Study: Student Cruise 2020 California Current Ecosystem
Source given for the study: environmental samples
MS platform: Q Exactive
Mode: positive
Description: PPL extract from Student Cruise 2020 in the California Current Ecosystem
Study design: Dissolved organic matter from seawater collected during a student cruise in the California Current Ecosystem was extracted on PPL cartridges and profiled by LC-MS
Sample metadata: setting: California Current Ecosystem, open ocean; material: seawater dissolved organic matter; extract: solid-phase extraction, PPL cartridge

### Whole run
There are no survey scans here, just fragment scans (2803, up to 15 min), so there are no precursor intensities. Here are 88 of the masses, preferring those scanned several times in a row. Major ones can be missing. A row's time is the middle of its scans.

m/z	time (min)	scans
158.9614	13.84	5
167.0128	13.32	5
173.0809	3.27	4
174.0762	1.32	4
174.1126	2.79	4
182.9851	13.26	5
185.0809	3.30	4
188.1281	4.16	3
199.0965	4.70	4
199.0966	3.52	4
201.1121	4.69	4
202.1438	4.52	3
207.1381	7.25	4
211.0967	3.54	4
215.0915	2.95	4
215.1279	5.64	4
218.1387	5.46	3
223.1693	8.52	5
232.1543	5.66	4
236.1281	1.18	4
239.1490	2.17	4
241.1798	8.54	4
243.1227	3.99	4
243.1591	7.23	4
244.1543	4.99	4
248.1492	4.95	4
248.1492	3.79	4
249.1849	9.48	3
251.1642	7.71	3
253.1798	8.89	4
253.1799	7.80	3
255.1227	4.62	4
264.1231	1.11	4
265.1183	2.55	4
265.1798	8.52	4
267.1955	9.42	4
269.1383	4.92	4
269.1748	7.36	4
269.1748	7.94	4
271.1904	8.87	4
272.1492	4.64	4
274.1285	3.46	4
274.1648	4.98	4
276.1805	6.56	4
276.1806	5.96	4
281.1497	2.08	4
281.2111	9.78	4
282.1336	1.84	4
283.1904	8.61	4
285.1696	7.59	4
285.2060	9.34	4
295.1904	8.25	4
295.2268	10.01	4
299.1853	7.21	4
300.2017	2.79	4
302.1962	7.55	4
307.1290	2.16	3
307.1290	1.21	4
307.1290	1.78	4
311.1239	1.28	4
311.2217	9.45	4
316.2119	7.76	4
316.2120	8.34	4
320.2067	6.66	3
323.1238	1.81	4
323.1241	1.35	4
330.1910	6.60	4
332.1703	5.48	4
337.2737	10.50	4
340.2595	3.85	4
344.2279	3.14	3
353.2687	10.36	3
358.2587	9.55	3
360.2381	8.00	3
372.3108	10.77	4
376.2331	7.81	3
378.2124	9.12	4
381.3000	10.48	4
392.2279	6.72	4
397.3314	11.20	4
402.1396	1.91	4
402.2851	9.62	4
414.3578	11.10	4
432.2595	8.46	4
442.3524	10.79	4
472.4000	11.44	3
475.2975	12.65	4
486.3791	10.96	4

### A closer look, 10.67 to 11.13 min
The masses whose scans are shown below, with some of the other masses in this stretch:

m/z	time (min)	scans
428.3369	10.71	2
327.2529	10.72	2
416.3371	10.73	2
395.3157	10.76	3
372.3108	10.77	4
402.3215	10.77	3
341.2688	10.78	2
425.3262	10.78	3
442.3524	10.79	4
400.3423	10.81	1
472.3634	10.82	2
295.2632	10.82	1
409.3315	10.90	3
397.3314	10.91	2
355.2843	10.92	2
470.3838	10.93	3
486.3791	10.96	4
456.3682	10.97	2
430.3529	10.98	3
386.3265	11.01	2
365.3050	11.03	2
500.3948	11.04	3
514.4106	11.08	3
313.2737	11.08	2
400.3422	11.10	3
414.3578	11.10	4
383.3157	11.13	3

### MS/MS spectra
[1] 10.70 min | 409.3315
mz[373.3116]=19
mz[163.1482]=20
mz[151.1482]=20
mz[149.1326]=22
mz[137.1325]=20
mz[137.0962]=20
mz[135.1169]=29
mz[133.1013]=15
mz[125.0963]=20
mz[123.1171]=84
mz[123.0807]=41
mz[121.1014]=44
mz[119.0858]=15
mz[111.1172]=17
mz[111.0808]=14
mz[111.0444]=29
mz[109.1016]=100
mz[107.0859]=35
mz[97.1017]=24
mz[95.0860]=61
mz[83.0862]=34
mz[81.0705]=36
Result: Composition C25H45O4+; not identified further.
Peaks: 81.0705 C6H9+ | 83.0862 C6H11+ | 95.0860 C7H11+ | 97.1017 C7H13+ | 107.0859 C8H11+ | 109.1016 C8H13+ | 111.0444 C6H7O2+ | 111.0808 C7H11O+ | 111.1172 C8H15+ | 119.0858 C9H11+ | 137.1325 C10H17+ | 149.1326 C11H17+ | 151.1482 C11H19+ | 163.1482 C12H19+ | 373.3116 C25H41O2+

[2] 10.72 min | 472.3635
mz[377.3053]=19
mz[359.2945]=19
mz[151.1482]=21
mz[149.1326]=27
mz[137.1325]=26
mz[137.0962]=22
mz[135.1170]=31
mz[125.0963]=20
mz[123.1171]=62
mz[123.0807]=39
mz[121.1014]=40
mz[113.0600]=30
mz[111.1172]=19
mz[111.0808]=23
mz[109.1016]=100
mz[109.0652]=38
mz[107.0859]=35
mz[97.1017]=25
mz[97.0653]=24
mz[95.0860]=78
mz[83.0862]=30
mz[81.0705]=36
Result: Composition C26H50NO6+; not identified further.
Peaks: 81.0705 C6H9+ | 83.0862 C6H11+ | 95.0860 C7H11+ | 97.0653 C6H9O+ | 97.1017 C7H13+ | 107.0859 C8H11+ | 109.0652 C7H9O+ | 109.1016 C8H13+ | 111.0808 C7H11O+ | 111.1172 C8H15+ | 113.0600 C6H9O2+ | 137.1325 C10H17+ | 149.1326 C11H17+ | 151.1482 C11H19+ | 359.2945 C24H39O2+ | 377.3053 C24H41O3+

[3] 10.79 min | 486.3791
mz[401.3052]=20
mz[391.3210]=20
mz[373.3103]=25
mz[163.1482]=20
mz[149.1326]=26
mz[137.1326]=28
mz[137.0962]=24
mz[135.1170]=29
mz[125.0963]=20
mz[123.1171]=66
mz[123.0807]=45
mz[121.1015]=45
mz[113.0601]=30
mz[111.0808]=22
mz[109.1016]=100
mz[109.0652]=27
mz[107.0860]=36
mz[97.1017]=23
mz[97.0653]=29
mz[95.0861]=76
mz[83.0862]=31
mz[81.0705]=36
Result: Composition C27H52NO6+; not identified further.
Peaks: 81.0705 C6H9+ | 83.0862 C6H11+ | 95.0861 C7H11+ | 97.0653 C6H9O+ | 97.1017 C7H13+ | 107.0860 C8H11+ | 109.0652 C7H9O+ | 109.1016 C8H13+ | 111.0808 C7H11O+ | 113.0601 C6H9O2+ | 137.1326 C10H17+ | 149.1326 C11H17+ | 163.1482 C12H19+ | 373.3103 C25H41O2+ | 391.3210 C25H43O3+ | 401.3052 C26H41O3+

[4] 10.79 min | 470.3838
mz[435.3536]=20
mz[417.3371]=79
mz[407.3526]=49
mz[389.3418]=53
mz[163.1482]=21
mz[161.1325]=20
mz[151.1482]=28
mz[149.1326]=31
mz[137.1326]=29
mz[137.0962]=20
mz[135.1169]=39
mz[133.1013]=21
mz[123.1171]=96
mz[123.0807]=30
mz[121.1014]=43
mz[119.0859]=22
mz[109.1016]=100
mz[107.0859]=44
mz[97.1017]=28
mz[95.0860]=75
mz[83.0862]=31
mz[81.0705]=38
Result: Composition C27H52NO5+; not identified further.
Peaks: 81.0705 C6H9+ | 83.0862 C6H11+ | 95.0860 C7H11+ | 97.1017 C7H13+ | 107.0859 C8H11+ | 109.1016 C8H13+ | 119.0859 C9H11+ | 137.1326 C10H17+ | 149.1326 C11H17+ | 151.1482 C11H19+ | 161.1325 C12H17+ | 163.1482 C12H19+ | 389.3418 C26H45O2+ | 407.3526 C26H47O3+ | 417.3371 C27H45O3+

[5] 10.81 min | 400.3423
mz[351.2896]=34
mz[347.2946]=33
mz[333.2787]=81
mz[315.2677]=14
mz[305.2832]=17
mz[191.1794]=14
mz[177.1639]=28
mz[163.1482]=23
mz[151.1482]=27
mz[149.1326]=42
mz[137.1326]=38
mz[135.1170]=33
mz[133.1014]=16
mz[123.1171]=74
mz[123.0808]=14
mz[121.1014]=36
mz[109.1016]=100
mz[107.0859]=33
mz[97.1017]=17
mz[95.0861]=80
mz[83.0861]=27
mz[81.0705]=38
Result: Likely formula C23H42O4 ([M+NH4]+, ion C23H46NO4+).
Peaks: 81.0705 C6H9+ | 83.0861 C6H11+ | 95.0861 C7H11+ | 97.1017 C7H13+ | 107.0859 C8H11+ | 109.1016 C8H13+ | 137.1326 C10H17+ | 149.1326 C11H17+ | 151.1482 C11H19+ | 163.1482 C12H19+ | 177.1639 C13H21+ | 191.1794 C14H23+ | 347.2946 C23H39O2+ | 351.2896 C22H39O3+

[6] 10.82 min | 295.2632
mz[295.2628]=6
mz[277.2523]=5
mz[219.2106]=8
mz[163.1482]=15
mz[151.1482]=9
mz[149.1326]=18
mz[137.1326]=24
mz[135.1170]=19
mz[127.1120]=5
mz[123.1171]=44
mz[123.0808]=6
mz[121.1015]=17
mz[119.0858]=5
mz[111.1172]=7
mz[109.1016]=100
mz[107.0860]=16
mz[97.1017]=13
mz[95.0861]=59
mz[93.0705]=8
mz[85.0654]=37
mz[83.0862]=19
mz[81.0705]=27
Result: Likely formula C19H34O2 ([M+H]+, ion C19H35O2+).
Peaks: 81.0705 C6H9+ | 83.0862 C6H11+ | 85.0654 C5H9O+ | 93.0705 C7H9+ | 95.0861 C7H11+ | 97.1017 C7H13+ | 107.0860 C8H11+ | 109.1016 C8H13+ | 111.1172 C8H15+ | 119.0858 C9H11+ | 127.1120 C8H15O+ | 137.1326 C10H17+ | 149.1326 C11H17+ | 151.1482 C11H19+ | 163.1482 C12H19+ | 219.2106 C16H27+ | 295.2628 C19H35O2+ precursor

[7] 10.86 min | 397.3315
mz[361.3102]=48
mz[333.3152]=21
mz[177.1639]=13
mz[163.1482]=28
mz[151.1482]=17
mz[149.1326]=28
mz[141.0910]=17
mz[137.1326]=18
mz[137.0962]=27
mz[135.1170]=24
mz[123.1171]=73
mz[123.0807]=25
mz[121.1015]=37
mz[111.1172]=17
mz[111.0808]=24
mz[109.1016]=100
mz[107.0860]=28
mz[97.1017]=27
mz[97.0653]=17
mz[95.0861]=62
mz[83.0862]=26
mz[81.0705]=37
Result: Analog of FA 20:2; mass difference +88.0524, +C4H8O2. So [M+H]+ of C24H44O4. The link is tentative.
Peaks: 81.0705 C6H9+ | 83.0862 C6H11+ | 95.0861 C7H11+ | 97.0653 C6H9O+ | 97.1017 C7H13+ | 107.0860 C8H11+ | 109.1016 C8H13+ | 111.0808 C7H11O+ | 111.1172 C8H15+ | 137.1326 C10H17+ | 149.1326 C11H17+ | 151.1482 C11H19+ | 163.1482 C12H19+ | 177.1639 C13H21+ | 361.3102 C24H41O2+

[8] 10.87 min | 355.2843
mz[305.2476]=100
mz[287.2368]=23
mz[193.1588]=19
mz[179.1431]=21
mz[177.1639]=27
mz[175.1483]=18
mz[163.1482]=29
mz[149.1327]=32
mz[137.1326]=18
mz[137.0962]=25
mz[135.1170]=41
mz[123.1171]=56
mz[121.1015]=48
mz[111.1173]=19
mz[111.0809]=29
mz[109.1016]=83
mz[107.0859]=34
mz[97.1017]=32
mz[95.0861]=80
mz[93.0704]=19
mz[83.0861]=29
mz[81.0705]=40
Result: Likely formula C21H38O4 ([M+H]+, ion C21H39O4+).
Peaks: 81.0705 C6H9+ | 83.0861 C6H11+ | 93.0704 C7H9+ | 95.0861 C7H11+ | 97.1017 C7H13+ | 107.0859 C8H11+ | 109.1016 C8H13+ | 111.0809 C7H11O+ | 111.1173 C8H15+ | 137.1326 C10H17+ | 149.1327 C11H17+ | 163.1482 C12H19+ | 175.1483 C13H19+ | 177.1639 C13H21+ | 179.1431 C12H19O+ | 193.1588 C13H21O+ | 287.2368 C20H31O+ | 305.2476 C20H33O2+

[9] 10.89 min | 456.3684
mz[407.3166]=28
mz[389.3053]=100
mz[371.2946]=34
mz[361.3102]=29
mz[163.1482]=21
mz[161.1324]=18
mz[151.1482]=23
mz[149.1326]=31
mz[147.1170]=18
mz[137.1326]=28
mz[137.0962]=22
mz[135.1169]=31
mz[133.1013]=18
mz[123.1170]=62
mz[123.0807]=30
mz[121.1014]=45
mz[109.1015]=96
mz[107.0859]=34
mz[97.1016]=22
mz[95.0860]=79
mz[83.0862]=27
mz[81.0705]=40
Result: Composition C26H50NO5+; not identified further.
Peaks: 81.0705 C6H9+ | 83.0862 C6H11+ | 95.0860 C7H11+ | 97.1016 C7H13+ | 107.0859 C8H11+ | 109.1015 C8H13+ | 137.1326 C10H17+ | 149.1326 C11H17+ | 151.1482 C11H19+ | 161.1324 C12H17+ | 163.1482 C12H19+ | 361.3102 C24H41O2+ | 371.2946 C25H39O2+ | 389.3053 C25H41O3+ | 407.3166 C25H43O4+

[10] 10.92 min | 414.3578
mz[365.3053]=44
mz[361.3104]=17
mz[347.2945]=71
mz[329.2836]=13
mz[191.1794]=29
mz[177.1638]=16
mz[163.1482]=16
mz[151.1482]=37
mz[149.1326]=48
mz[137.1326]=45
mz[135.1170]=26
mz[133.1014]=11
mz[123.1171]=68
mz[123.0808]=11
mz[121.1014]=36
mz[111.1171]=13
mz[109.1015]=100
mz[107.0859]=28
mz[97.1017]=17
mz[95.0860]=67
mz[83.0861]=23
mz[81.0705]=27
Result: Composition C24H48NO4+; not identified further.
Peaks: 81.0705 C6H9+ | 83.0861 C6H11+ | 95.0860 C7H11+ | 97.1017 C7H13+ | 107.0859 C8H11+ | 109.1015 C8H13+ | 111.1171 C8H15+ | 137.1326 C10H17+ | 149.1326 C11H17+ | 151.1482 C11H19+ | 163.1482 C12H19+ | 177.1638 C13H21+ | 191.1794 C14H23+ | 347.2945 C23H39O2+ | 361.3104 C24H41O2+ | 365.3053 C23H41O3+

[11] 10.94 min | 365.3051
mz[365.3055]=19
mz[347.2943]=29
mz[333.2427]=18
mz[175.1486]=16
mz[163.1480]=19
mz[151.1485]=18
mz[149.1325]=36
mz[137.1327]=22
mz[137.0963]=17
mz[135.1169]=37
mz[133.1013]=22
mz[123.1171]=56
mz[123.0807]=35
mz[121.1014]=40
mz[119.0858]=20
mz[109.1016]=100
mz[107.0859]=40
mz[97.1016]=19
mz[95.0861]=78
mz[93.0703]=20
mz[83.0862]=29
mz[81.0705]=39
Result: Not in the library, but it fragments like FA 20:2 offset by +56.0262 = +C3H4O. That gives C23H40O3 ([M+H]+). Treat the relationship as a lead only.
Peaks: 81.0705 C6H9+ | 83.0862 C6H11+ | 93.0703 C7H9+ | 95.0861 C7H11+ | 97.1016 C7H13+ | 107.0859 C8H11+ | 109.1016 C8H13+ | 119.0858 C9H11+ | 137.1327 C10H17+ | 149.1325 C11H17+ | 151.1485 C11H19+ | 163.1480 C12H19+ | 175.1486 C13H19+ | 365.3055 C23H41O3+ precursor

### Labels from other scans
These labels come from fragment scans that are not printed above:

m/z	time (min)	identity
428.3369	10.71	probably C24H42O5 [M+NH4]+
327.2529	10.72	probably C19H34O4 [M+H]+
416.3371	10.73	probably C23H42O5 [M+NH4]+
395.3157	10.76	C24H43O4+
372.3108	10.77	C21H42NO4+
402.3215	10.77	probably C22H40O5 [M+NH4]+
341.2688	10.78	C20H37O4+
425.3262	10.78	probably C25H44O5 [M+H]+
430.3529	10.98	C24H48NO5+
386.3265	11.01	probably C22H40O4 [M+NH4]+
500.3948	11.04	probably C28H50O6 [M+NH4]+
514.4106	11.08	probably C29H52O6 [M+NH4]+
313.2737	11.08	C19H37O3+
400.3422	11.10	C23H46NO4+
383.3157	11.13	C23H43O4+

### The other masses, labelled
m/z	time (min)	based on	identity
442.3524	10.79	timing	probably [M+NH4]+ of the molecule that gives 425.3262 (C25H44O5)
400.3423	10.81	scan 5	probably C23H42O4 [M+NH4]+
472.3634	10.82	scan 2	C26H50NO6+
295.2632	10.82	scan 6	probably C19H34O2 [M+H]+
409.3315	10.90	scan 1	C25H45O4+
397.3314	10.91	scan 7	probably C24H44O4 [M+H]+
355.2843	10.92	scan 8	probably C21H38O4 [M+H]+
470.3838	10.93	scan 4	C27H52NO5+
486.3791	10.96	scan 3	C27H52NO6+
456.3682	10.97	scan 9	C26H50NO5+
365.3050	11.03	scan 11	probably C23H40O3 [M+H]+
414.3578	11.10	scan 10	C24H48NO4+

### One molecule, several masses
- At 10.78 min, 2 masses probably come from one molecule, C25H44O5: 425.3262 [M+H]+ and 442.3524 [M+NH4]+.